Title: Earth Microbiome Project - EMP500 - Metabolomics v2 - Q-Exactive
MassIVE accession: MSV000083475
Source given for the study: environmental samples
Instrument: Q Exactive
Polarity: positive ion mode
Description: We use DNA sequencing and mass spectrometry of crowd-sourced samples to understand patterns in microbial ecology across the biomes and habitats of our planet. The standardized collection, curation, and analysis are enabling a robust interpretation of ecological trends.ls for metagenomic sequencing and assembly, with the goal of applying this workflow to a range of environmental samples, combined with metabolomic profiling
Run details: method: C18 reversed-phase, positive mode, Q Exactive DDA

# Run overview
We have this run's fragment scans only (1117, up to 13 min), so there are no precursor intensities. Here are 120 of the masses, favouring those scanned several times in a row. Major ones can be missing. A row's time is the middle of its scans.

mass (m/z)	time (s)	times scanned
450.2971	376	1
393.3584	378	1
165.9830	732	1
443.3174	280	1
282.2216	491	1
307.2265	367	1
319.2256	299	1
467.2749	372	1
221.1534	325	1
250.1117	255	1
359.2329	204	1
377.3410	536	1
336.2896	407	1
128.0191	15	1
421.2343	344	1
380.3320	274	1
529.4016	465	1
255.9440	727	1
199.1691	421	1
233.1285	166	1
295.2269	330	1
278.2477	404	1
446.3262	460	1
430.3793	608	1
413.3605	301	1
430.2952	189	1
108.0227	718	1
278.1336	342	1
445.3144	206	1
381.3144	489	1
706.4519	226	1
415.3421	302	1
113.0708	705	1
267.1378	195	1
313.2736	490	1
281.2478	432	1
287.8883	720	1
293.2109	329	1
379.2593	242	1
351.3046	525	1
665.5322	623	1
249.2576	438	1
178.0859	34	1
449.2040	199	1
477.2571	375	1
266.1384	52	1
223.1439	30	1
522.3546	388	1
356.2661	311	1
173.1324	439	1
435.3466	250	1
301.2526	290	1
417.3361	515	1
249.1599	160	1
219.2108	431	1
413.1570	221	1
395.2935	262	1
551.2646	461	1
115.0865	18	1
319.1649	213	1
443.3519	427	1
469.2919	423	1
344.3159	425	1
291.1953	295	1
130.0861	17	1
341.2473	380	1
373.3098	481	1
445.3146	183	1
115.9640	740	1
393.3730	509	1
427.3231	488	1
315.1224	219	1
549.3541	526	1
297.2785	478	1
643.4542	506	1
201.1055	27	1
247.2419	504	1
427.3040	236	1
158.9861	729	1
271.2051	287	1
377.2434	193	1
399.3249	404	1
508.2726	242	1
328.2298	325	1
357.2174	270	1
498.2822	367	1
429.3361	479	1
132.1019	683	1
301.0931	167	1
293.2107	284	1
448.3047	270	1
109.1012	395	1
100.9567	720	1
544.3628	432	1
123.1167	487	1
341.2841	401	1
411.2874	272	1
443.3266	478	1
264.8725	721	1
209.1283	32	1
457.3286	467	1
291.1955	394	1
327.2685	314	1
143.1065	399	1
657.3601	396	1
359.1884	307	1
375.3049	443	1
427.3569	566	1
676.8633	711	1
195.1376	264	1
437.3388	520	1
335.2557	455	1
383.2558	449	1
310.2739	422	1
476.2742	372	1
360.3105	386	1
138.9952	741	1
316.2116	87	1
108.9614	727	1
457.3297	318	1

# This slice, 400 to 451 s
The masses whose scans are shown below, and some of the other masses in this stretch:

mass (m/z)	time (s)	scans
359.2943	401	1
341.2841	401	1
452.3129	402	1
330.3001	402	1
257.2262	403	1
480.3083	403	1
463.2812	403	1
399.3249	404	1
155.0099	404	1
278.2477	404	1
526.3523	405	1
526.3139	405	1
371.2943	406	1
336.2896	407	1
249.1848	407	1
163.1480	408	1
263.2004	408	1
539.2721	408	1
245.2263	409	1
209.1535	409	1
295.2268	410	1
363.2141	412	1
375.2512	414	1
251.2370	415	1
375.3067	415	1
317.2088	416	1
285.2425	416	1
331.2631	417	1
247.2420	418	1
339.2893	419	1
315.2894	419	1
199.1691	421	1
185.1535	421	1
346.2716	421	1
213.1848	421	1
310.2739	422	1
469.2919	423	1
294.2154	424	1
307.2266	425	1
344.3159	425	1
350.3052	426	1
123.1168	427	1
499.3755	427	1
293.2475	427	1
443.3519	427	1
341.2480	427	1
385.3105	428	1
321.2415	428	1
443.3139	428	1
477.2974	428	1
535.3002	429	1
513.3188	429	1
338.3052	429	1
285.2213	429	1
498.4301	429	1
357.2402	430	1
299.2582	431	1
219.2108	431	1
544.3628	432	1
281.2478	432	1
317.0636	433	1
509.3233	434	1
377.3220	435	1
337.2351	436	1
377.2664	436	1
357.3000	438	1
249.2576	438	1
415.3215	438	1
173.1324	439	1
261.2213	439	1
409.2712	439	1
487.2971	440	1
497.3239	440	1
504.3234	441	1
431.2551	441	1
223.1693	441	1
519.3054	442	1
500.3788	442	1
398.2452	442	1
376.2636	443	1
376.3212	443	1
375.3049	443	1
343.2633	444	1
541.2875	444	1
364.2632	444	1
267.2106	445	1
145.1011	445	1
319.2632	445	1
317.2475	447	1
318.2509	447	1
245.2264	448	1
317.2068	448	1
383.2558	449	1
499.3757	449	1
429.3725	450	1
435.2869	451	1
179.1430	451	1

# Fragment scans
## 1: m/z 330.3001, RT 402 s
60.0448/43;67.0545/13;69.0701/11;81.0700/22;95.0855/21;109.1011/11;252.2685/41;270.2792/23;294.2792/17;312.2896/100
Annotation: C19H40NO3+; most likely C19H39NO3 as [M+H]+. No structure assigned. Estimated probability 0.97. Likely class: Sphingolipids.
Peak formulas, by exact mass:
  60.0448 = C2H6NO+
  67.0545 = C5H7+
  69.0701 = C5H9+
  81.0700 = C6H9+
  95.0855 = C7H11+
  109.1011 = C8H13+
  252.2685 = C17H34N+ (C2H6O3 lost)
  270.2792 = C17H36NO+ (C2H4O2 lost)
  294.2792 = C19H36NO+ (2 H2O lost)
  312.2896 = C19H38NO2+ (H2O lost)

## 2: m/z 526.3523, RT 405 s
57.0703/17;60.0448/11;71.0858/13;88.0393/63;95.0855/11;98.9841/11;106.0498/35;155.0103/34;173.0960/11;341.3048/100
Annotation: Low-mass fragments fit 106.0498 C3H8NO3+, 95.0855 C7H11+, 88.0393 C3H6NO2+, 71.0858 C5H11+, 60.0448 C2H6NO+, 57.0703 C4H9+.

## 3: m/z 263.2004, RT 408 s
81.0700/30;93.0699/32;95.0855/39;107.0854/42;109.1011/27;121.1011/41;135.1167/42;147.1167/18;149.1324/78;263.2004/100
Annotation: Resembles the [M+H-H2O]+ spectrum of 4-hydroxy-6-[2-(2-methyl-1,2,4a,5,6,7,8,8a-octahydronaphthalen-1-yl)ethyl]oxan-2-one (CC1C=CC2CCCCC2C1CCC1CC(O)CC(=O)O1, m/z 275.2006); the precursor differs by -C. 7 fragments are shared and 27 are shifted. That gives C17H27O2+. The link is tentative.
Peak formulas, by exact mass:
  81.0700 = C6H9+
  93.0699 = C7H9+
  95.0855 = C7H11+
  107.0854 = C8H11+
  109.1011 = C8H13+
  135.1167 = C10H15+
  147.1167 = C11H15+
  149.1324 = C11H17+
  263.2004 = C17H27O2+ precursor

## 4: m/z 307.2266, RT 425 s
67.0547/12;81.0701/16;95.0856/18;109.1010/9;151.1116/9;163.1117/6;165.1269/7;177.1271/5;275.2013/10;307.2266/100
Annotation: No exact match. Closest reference: FA 18:2;O ([M+H-H2O]+ 279.2319), shifted by +27.9949 (+CO). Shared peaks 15, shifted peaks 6. That gives C19H31O3+. The link is tentative.
Peak formulas, by exact mass:
  67.0547 = C5H7+
  81.0701 = C6H9+
  95.0856 = C7H11+
  109.1010 = C8H13+
  151.1116 = C10H15O+
  163.1117 = C11H15O+
  165.1269 = C11H17O+
  177.1271 = C12H17O+
  307.2266 = C19H31O3+ precursor

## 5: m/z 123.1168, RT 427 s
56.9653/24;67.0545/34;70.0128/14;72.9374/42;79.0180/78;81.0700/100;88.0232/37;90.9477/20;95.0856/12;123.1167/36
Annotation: Ion formula C9H15+; adduct and structure open. May be an in-source fragment.

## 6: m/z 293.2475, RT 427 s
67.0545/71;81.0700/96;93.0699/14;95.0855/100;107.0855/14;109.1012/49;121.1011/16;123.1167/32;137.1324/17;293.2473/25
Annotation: A weak lead: FA 18:3 methyl ester, C19H32O2, [M+H]+. Estimated probability 0.59.
Peak formulas, by exact mass:
  67.0545 = C5H7+
  81.0700 = C6H9+
  93.0699 = C7H9+
  95.0855 = C7H11+
  107.0855 = C8H11+
  109.1012 = C8H13+
  123.1167 = C9H15+
  137.1324 = C10H17+
  293.2473 = C19H33O2+ precursor

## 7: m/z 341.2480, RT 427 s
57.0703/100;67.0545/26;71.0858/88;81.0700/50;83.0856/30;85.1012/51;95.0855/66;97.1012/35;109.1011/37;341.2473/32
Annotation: Tentative composition C23H33O2+. Estimated probability 0.57.
Peak formulas, by exact mass:
  57.0703 = C4H9+
  67.0545 = C5H7+
  71.0858 = C5H11+
  81.0700 = C6H9+
  83.0856 = C6H11+
  85.1012 = C6H13+
  95.0855 = C7H11+
  97.1012 = C7H13+
  109.1011 = C8H13+
  341.2473 = C23H33O2+ precursor

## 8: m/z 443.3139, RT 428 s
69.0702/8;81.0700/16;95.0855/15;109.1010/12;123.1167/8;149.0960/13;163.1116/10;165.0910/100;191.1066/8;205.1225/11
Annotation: Tentative composition C28H43O4+. A better scan would help confirm this. Estimated probability 0.65.
Peak formulas, by exact mass:
  69.0702 = C5H9+
  81.0700 = C6H9+
  95.0855 = C7H11+
  109.1010 = C8H13+
  123.1167 = C9H15+
  149.0960 = C10H13O+
  163.1116 = C11H15O+
  165.0910 = C10H13O2+
  191.1066 = C12H15O2+
  205.1225 = C13H17O2+

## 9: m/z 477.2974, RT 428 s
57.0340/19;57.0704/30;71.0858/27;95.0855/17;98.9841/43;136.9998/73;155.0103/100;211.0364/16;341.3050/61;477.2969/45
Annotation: Tentative composition C24H46O7P+. This ion alone may not settle the call. Estimated probability 0.76.
Peak formulas, by exact mass:
  57.0340 = C3H5O+
  57.0704 = C4H9+
  71.0858 = C5H11+
  95.0855 = C7H11+
  98.9841 = H4O4P+
  136.9998 = C3H6O4P+
  155.0103 = C3H8O5P+
  211.0364 = C6H12O6P+
  341.3050 = C21H41O3+
  477.2969 = C24H46O7P+ precursor

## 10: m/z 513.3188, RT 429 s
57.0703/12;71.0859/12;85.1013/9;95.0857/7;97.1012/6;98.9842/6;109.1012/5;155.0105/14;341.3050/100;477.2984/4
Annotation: Probably LPG 18:0, C24H49O9P, as [M+H]+. Estimated probability 0.71.
Peak formulas, by exact mass:
  57.0703 = C4H9+
  71.0859 = C5H11+
  85.1013 = C6H13+
  95.0857 = C7H11+
  97.1012 = C7H13+
  98.9842 = H4O4P+
  109.1012 = C8H13+
  155.0105 = C3H8O5P+
  341.3050 = C21H41O3+
  477.2984 = C24H46O7P+ (2 H2O lost)

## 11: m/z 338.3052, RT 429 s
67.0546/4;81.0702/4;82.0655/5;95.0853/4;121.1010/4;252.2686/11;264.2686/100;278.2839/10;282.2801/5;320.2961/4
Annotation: A weak lead: Cer 21:1;O2, C21H41NO3, [M+H-H2O]+. Estimated probability 0.51.
Peak formulas, by exact mass:
  67.0546 = C5H7+
  82.0655 = C5H8N+
  95.0853 = C7H11+
  252.2686 = C17H34N+ (C4H6O2 lost)
  264.2686 = C18H34N+ (C3H6O2 lost)
  278.2839 = C19H36N+ (C2H4O2 lost)

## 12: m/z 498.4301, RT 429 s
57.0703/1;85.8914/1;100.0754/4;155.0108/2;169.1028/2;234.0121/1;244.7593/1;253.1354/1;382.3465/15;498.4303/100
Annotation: Formula candidates: C33H56NO2+ 0.87. The first would be C33H55NO2 as [M+H]+. If C33H56NO2+: fragment formulas: 382.3465 C27H44N+, 100.0754 C5H10NO+, 57.0703 C4H9+.

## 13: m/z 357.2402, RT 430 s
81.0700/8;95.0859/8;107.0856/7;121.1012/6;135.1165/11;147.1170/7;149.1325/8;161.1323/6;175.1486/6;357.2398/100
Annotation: Low-mass fragments fit 161.1323 C12H17+, 149.1325 C11H17+, 147.1170 C11H15+, 135.1165 C10H15+, 107.0856 C8H11+, 95.0859 C7H11+, 81.0700 C6H9+. Formula candidates: C21H34NaO3+ 0.10.

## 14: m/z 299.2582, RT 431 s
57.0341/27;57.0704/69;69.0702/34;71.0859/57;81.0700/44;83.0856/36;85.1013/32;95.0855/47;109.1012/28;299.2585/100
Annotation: Probably MG 15:0, C18H36O4, as [M+H-H2O]+. Estimated probability 0.81.
Peak formulas, by exact mass:
  57.0341 = C3H5O+
  57.0704 = C4H9+
  69.0702 = C5H9+
  71.0859 = C5H11+
  81.0700 = C6H9+
  83.0856 = C6H11+
  85.1013 = C6H13+
  95.0855 = C7H11+
  109.1012 = C8H13+
  299.2585 = C18H35O3+ precursor

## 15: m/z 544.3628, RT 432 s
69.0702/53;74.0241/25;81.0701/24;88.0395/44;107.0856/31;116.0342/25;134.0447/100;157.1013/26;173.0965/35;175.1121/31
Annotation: Ion formula C32H50NO6+; adduct and structure open. Estimated probability 0.91.
Peak formulas, by exact mass:
  69.0702 = C5H9+
  74.0241 = C2H4NO2+
  81.0701 = C6H9+
  88.0395 = C3H6NO2+
  107.0856 = C8H11+
  116.0342 = C4H6NO3+
  134.0447 = C4H8NO4+
  157.1013 = C12H13+
  173.0965 = C12H13O+
  175.1121 = C12H15O+

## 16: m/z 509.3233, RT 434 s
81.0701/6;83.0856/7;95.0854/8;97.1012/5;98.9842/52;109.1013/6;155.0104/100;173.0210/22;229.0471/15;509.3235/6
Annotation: A weak lead: LPG O-19:2, C25H49O8P, [M+H]+. Estimated probability 0.57.
Peak formulas, by exact mass:
  81.0701 = C6H9+
  83.0856 = C6H11+
  95.0854 = C7H11+
  97.1012 = C7H13+
  98.9842 = H4O4P+
  109.1013 = C8H13+
  155.0104 = C3H8O5P+
  173.0210 = C3H10O6P+
  229.0471 = C6H14O7P+
  509.3235 = C25H50O8P+ precursor

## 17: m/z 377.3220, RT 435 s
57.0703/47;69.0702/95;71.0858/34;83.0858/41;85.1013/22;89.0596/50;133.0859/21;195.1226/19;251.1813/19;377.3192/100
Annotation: Tentative composition C28H41+. Estimated probability 0.74.
Peak formulas, by exact mass:
  57.0703 = C4H9+
  69.0702 = C5H9+
  71.0858 = C5H11+
  83.0858 = C6H11+
  85.1013 = C6H13+
  377.3192 = C28H41+ precursor

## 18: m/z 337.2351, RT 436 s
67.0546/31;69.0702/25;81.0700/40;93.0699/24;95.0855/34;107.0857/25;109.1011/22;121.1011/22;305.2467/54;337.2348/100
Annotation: Tentative composition C18H34NaO4+. This ion alone may not settle the call. Estimated probability 0.82.
Peak formulas, by exact mass:
  67.0546 = C5H7+
  69.0702 = C5H9+
  81.0700 = C6H9+
  93.0699 = C7H9+
  95.0855 = C7H11+
  107.0857 = C8H11+
  109.1011 = C8H13+
  337.2348 = C18H34NaO4+ precursor

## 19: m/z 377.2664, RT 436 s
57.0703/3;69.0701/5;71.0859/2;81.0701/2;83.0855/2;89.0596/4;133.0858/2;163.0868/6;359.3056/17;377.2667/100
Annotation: Low-mass fragments fit 133.0858 C6H13O3+, 89.0596 C4H9O2+, 83.0855 C6H11+, 81.0701 C6H9+, 71.0859 C5H11+, 69.0701 C5H9+, 57.0703 C4H9+. Possible markers: 89.0596 (polyethylene glycol unit).

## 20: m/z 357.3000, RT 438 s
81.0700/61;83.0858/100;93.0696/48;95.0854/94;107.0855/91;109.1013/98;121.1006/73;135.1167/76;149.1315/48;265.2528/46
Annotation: C21H41O4+; most likely C21H40O4 as [M+H]+. No structure assigned. Estimated probability 0.95. Likely class: Glycerolipids.
Peak formulas, by exact mass:
  81.0700 = C6H9+
  83.0858 = C6H11+
  93.0696 = C7H9+
  95.0854 = C7H11+
  107.0855 = C8H11+
  109.1013 = C8H13+
  135.1167 = C10H15+
  149.1315 = C11H17+
  265.2528 = C18H33O+ (C3H8O3 lost)

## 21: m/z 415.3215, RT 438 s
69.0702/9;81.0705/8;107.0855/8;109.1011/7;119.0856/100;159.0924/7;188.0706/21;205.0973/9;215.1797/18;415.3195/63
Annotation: Tentative composition C27H43O3+. Estimated probability 0.80.
Ranked candidates:
  3beta-HYDROXYISOALLOSPIROST-9(11)-ENE, CC1CCC2(OC1)OC1CC3C4CCC5CC(O)CCC5(C)C4=CCC3(C)C1C2C as [M+H]+, p=0.13
  CCC1C(O)C2C(CC(O)C3(C)C(C(C)CC(C)C(=O)O)CCC23)C2(C)CCC(O)CC12 as [M+H-2H2O]+, p=0.10
  other, p=0.77
Peak formulas, by exact mass:
  69.0702 = C5H9+
  81.0705 = C6H9+
  107.0855 = C8H11+
  109.1011 = C8H13+
  119.0856 = C9H11+
  215.1797 = C16H23+
  415.3195 = C27H43O3+ precursor

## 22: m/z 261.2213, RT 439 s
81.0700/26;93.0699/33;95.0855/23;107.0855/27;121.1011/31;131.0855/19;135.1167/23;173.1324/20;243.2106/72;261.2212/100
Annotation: A weak lead: FA 18:3, C18H30O2, [M+H-H2O]+. Estimated probability 0.54.
Peak formulas, by exact mass:
  81.0700 = C6H9+
  93.0699 = C7H9+
  95.0855 = C7H11+
  107.0855 = C8H11+
  131.0855 = C10H11+
  135.1167 = C10H15+
  173.1324 = C13H17+ (C5H12O lost)
  243.2106 = C18H27+ (H2O lost)
  261.2212 = C18H29O+ precursor

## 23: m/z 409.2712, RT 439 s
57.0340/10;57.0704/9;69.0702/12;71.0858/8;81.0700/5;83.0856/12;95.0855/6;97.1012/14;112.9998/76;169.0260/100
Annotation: C20H42O6P+; most likely C20H41O6P as [M+H]+. No structure assigned. Estimated probability 0.90.
Ranked candidates for C20H41O6P [M+H]+:
  CCCCCCCCCCCCCCCC1OCC(COP(=O)(O)OC)O1 (in silico), p=0.19
  other, p=0.81
Peak formulas, by exact mass:
  57.0340 = C3H5O+
  57.0704 = C4H9+
  69.0702 = C5H9+
  71.0858 = C5H11+
  81.0700 = C6H9+
  83.0856 = C6H11+
  95.0855 = C7H11+
  97.1012 = C7H13+
  112.9998 = CH6O4P+
  169.0260 = C4H10O5P+

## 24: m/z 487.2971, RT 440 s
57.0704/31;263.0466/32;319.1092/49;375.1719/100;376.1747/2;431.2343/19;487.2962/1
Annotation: Tentatively CC(C)(C)c1cc2c(c(C(C)(C)C)c1)OP(=O)(O)Oc1c(cc(C(C)(C)C)cc1C(C)(C)C)C2 (C29H43O4P, [M+H]+). Estimated probability 0.54.
Ranked candidates for C29H43O4P [M+H]+:
  CC(C)(C)c1cc2c(c(C(C)(C)C)c1)OP(=O)(O)Oc1c(cc(C(C)(C)C)cc1C(C)(C)C)C2, p=0.54
  CC(C)(C)c1ccc2c(C(C)(C)C)c1Cc1c(C(C)(C)C)ccc(c1C(C)(C)C)OP(=O)(O)O2, p=0.04
  COP1(=O)Oc2c(cc(C(C)(C)C)cc2C(C)(C)C)-c2cc(C(C)(C)C)cc(C(C)(C)C)c2O1, p=0.04
  CC(C)(C)c1cc2c(c(C(C)(C)C)c1)Cc1c(cc(C(C)(C)C)cc1C(C)(C)C)OP(=O)(O)O2, p=0.04
  other, p=0.34
Peak formulas, by exact mass:
  57.0704 = C4H9+
  263.0466 = C13H12O4P+
  319.1092 = C17H20O4P+
  375.1719 = C21H28O4P+
  431.2343 = C25H36O4P+ (C4H8 lost)
  487.2962 = C29H44O4P+ precursor

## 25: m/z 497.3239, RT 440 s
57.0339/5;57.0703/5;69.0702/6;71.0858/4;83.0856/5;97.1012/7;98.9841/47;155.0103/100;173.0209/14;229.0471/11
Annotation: Lipid LPG O-18:1 (C24H49O8P, [M+H]+); chains and positions are not fixed. Estimated probability 0.95.
Peak formulas, by exact mass:
  57.0339 = C3H5O+
  57.0703 = C4H9+
  69.0702 = C5H9+
  71.0858 = C5H11+
  83.0856 = C6H11+
  97.1012 = C7H13+
  98.9841 = H4O4P+
  155.0103 = C3H8O5P+
  173.0209 = C3H10O6P+
  229.0471 = C6H14O7P+

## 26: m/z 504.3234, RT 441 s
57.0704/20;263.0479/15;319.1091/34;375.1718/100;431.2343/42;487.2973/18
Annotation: Appears at about the same time as scan 24, and the two masses fit one molecule, C29H43O4P, as [M+H]+ there and [M+NH4]+ here. Tentatively CC(C)(C)c1cc2c(c(C(C)(C)C)c1)OP(=O)(O)Oc1c(cc(C(C)(C)C)cc1C(C)(C)C)C2 (C29H43O4P, [M+NH4]+). Estimated probability 0.63.
Ranked candidates for C29H43O4P [M+NH4]+:
  CC(C)(C)c1cc2c(c(C(C)(C)C)c1)OP(=O)(O)Oc1c(cc(C(C)(C)C)cc1C(C)(C)C)C2, p=0.63
  other, p=0.37
Peak formulas, by exact mass:
  57.0704 = C4H9+
  319.1091 = C17H20O4P+
  375.1718 = C21H28O4P+
  431.2343 = C25H36O4P+ (C4H11N lost)
  487.2973 = C29H44O4P+ (NH3 lost)

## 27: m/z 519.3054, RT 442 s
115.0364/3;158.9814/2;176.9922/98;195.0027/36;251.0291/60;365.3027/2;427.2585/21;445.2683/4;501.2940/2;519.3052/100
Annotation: Appears at about the same time as scan 25, and together they fit one molecule, C24H49O8P, as [M+H]+ there and [M+Na]+ here. A weak lead: LPG O-18:1, C24H49O8P, [M+Na]+. Estimated probability 0.53.
Peak formulas, by exact mass:
  176.9922 = C3H7NaO5P+
  195.0027 = C3H9NaO6P+
  251.0291 = C6H13NaO7P+
  427.2585 = C21H41NaO5P+ (C3H8O3 lost)
  445.2683 = C21H43NaO6P+ (C3H6O2 lost)
  519.3052 = C24H49NaO8P+ precursor

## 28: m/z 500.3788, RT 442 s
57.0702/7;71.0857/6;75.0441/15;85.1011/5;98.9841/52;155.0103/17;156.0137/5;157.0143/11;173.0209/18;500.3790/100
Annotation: Low-mass fragments fit 85.1011 C6H13+, 75.0441 C3H7O2+, 71.0857 C5H11+, 57.0702 C4H9+.

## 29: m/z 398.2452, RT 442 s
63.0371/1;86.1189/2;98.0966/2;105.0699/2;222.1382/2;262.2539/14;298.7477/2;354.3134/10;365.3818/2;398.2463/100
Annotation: Tentative composition C21H37NO4P+. A better scan would help confirm this.

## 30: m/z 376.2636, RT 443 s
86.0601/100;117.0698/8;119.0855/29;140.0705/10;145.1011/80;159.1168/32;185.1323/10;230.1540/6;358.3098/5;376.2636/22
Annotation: Tentative composition C26H34NO+. Estimated probability 0.58.
Peak formulas, by exact mass:
  86.0601 = C4H8NO+
  117.0698 = C9H9+
  119.0855 = C9H11+
  145.1011 = C11H13+
  159.1168 = C12H15+
  185.1323 = C14H17+
  230.1540 = C15H20NO+
  376.2636 = C26H34NO+ precursor

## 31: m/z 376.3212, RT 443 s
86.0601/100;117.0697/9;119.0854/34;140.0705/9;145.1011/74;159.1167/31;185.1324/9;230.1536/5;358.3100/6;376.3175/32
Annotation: A weak lead: NAE 22:4, C24H41NO2, [M+H]+. A better scan would help confirm this. Estimated probability 0.55.
Peak formulas, by exact mass:
  86.0601 = C4H8NO+
  117.0697 = C9H9+
  119.0854 = C9H11+
  140.0705 = C7H10NO2+
  145.1011 = C11H13+
  159.1167 = C12H15+
  185.1324 = C14H17+
  358.3100 = C24H40NO+ (H2O lost)
  376.3175 = C24H42NO2+ precursor

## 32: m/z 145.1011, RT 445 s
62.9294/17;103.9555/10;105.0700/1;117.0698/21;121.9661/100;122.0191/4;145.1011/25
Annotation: Ion formula C11H13+; adduct and structure open. A better scan would help confirm this. Much of the strong signal is not assigned to this ion.

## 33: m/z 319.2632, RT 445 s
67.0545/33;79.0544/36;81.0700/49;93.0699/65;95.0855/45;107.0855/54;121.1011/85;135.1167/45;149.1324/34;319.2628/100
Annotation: A weak lead: FA 20:3;O methyl ester, C21H36O3, [M+H-H2O]+. Estimated probability 0.73.
Peak formulas, by exact mass:
  67.0545 = C5H7+
  79.0544 = C6H7+
  81.0700 = C6H9+
  93.0699 = C7H9+
  95.0855 = C7H11+
  107.0855 = C8H11+
  135.1167 = C10H15+
  149.1324 = C11H17+
  319.2628 = C21H35O2+ precursor

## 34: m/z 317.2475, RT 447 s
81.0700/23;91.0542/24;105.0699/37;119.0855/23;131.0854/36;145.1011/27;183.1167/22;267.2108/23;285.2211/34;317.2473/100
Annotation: C21H33O2+; most likely C21H32O2 as [M+H]+. No structure assigned. Estimated probability 0.75. Likely class: Fatty Acyls.
Peak formulas, by exact mass:
  81.0700 = C6H9+
  91.0542 = C7H7+
  105.0699 = C8H9+
  119.0855 = C9H11+
  131.0854 = C10H11+
  145.1011 = C11H13+
  267.2108 = C20H27+
  285.2211 = C20H29O+ (CH4O lost)
  317.2473 = C21H33O2+ precursor

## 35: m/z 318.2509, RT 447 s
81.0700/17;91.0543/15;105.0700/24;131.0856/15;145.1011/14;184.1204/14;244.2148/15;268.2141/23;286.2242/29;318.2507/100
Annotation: Ion formula C21H33O2+; adduct and structure open. The selected precursor is its M+1 isotope peak.

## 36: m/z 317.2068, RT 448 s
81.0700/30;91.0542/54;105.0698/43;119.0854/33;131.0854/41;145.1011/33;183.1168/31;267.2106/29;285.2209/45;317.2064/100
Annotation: Low-mass fragments fit 119.0854 C9H11+, 105.0698 C8H9+, 91.0542 C7H7+, 81.0700 C6H9+. Possible markers: 91.0542 (benzyl or tropylium).

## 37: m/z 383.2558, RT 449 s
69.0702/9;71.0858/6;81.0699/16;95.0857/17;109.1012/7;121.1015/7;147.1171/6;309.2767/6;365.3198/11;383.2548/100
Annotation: Ion formula C23H36NaO3+; adduct and structure open. This ion alone may not settle the call. Estimated probability 0.96.
Peak formulas, by exact mass:
  69.0702 = C5H9+
  71.0858 = C5H11+
  81.0699 = C6H9+
  95.0857 = C7H11+
  109.1012 = C8H13+
  147.1171 = C11H15+
  383.2548 = C23H36NaO3+ precursor

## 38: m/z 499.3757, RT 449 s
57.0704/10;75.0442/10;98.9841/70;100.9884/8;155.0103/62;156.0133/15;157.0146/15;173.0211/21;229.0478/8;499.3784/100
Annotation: Low-mass fragments fit 75.0442 C3H7O2+. Formula candidates: C30H52NaO4+ 0.12.

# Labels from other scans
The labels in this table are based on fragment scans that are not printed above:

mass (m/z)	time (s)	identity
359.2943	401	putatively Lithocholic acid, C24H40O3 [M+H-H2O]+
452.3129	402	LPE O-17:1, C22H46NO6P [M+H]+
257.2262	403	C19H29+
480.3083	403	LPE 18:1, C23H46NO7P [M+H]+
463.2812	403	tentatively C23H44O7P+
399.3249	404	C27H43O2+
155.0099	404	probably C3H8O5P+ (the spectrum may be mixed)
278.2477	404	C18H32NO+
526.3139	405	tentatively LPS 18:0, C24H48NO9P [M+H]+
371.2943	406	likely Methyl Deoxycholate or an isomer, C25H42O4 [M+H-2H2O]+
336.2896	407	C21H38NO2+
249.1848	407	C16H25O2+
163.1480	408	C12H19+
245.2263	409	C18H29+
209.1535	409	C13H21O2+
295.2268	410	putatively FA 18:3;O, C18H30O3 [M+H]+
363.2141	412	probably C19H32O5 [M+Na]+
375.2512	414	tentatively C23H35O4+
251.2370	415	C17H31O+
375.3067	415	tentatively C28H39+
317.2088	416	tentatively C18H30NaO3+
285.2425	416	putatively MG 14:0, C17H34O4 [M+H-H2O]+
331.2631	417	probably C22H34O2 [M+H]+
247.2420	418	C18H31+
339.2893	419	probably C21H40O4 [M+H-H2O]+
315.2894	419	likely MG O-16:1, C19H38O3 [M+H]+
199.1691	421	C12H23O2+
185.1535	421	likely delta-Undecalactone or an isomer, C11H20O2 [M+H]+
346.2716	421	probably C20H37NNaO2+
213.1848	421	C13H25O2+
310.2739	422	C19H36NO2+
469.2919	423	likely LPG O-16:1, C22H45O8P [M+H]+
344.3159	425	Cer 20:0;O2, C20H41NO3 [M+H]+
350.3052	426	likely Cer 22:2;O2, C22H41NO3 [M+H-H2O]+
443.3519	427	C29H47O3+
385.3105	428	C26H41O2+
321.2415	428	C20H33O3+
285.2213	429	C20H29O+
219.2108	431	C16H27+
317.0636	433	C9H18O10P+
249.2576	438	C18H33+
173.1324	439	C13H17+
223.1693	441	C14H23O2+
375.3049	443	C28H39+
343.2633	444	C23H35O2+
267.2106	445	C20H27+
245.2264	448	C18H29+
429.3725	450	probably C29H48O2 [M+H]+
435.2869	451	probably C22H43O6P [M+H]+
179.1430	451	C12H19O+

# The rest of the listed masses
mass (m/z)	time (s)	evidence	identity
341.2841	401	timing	probably [M+H-2H2O]+ of the molecule that gives 359.2943 (putatively Lithocholic acid)
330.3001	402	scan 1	probably C19H39NO3 [M+H]+
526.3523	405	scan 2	unassigned
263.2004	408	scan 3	C17H27O2+
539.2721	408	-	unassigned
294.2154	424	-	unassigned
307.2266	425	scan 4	C19H31O3+
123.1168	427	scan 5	probably C9H15+
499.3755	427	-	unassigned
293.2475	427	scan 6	tentatively FA 18:3 methyl ester, C19H32O2 [M+H]+
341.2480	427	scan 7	tentatively C23H33O2+
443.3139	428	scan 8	tentatively C28H43O4+
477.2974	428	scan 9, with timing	probably [M+H-2H2O]+ of the molecule that gives 513.3188 (likely LPG 18:0)
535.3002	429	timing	probably [M+Na]+ of the molecule that gives 513.3188 (likely LPG 18:0)
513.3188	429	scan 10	likely LPG 18:0, C24H49O9P [M+H]+
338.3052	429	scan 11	tentatively Cer 21:1;O2, C21H41NO3 [M+H-H2O]+
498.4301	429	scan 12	unassigned
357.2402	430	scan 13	unassigned
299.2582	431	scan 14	likely MG 15:0, C18H36O4 [M+H-H2O]+
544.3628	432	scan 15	C32H50NO6+
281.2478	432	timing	probably [M+H-2H2O]+ of the molecule that gives 299.2582 (likely MG 15:0)
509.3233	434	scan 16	tentatively LPG O-19:2, C25H49O8P [M+H]+
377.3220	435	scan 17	tentatively C28H41+
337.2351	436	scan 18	tentatively C18H34NaO4+
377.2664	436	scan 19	unassigned
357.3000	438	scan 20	probably C21H40O4 [M+H]+
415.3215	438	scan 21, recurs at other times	tentatively C27H43O3+ (perhaps background, or a peak's tail)
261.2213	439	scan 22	tentatively FA 18:3, C18H30O2 [M+H-H2O]+
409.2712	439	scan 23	probably C20H41O6P [M+H]+
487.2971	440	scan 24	tentatively CC(C)(C)c1cc2c(c(C(C)(C)C)c1)OP(=O)(O)Oc1c(cc(C(C)(C)C)cc1C(C)(C)C)C2, C29H43O4P [M+H]+, usually a lab contaminant
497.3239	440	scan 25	LPG O-18:1, C24H49O8P [M+H]+
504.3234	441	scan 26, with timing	probably [M+NH4]+ of the molecule that gives 487.2971 (C29H43O4P), usually a lab contaminant
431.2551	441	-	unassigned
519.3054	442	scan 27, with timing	probably [M+Na]+ of the molecule that gives 497.3239 (LPG O-18:1)
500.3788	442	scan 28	unassigned
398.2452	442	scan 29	tentatively C21H37NO4P+
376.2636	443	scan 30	tentatively C26H34NO+
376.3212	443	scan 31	tentatively NAE 22:4, C24H41NO2 [M+H]+
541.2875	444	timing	probably [M+2Na-H]+ of the molecule that gives 497.3239 (LPG O-18:1)
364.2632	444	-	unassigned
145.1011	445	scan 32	probably C11H13+ (the spectrum may be mixed)
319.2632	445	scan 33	tentatively FA 20:3;O methyl ester, C21H36O3 [M+H-H2O]+
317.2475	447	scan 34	probably C21H32O2 [M+H]+
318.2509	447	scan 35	perhaps an isotope peak of C21H33O2+
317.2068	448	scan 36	unassigned
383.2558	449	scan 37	probably C23H36NaO3+
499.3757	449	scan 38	unassigned

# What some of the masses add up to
- At 401 s, 2 masses probably come from one molecule, putatively Lithocholic acid (C24H40O3): 359.2943 [M+H-H2O]+ and 341.2841 [M+H-2H2O]+.
- At 429 s, 3 masses probably come from one molecule, likely LPG 18:0 (C24H49O9P): 513.3188 [M+H]+, 535.3002 [M+Na]+ and 477.2974 [M+H-2H2O]+.
- At 431 s, 2 masses probably come from one molecule, likely MG 15:0 (C18H36O4): 299.2582 [M+H-H2O]+ and 281.2478 [M+H-2H2O]+.
- At 440 s, 2 masses probably come from one molecule, tentatively CC(C)(C)c1cc2c(c(C(C)(C)C)c1)OP(=O)(O)Oc1c(cc(C(C)(C)C)cc1C(C)(C)C)C2 (C29H43O4P), usually a lab contaminant: 487.2971 [M+H]+ and 504.3234 [M+NH4]+.
- At 440 s, 3 masses probably come from one molecule, LPG O-18:1 (C24H49O8P): 497.3239 [M+H]+, 519.3054 [M+Na]+ and 541.2875 [M+2Na-H]+.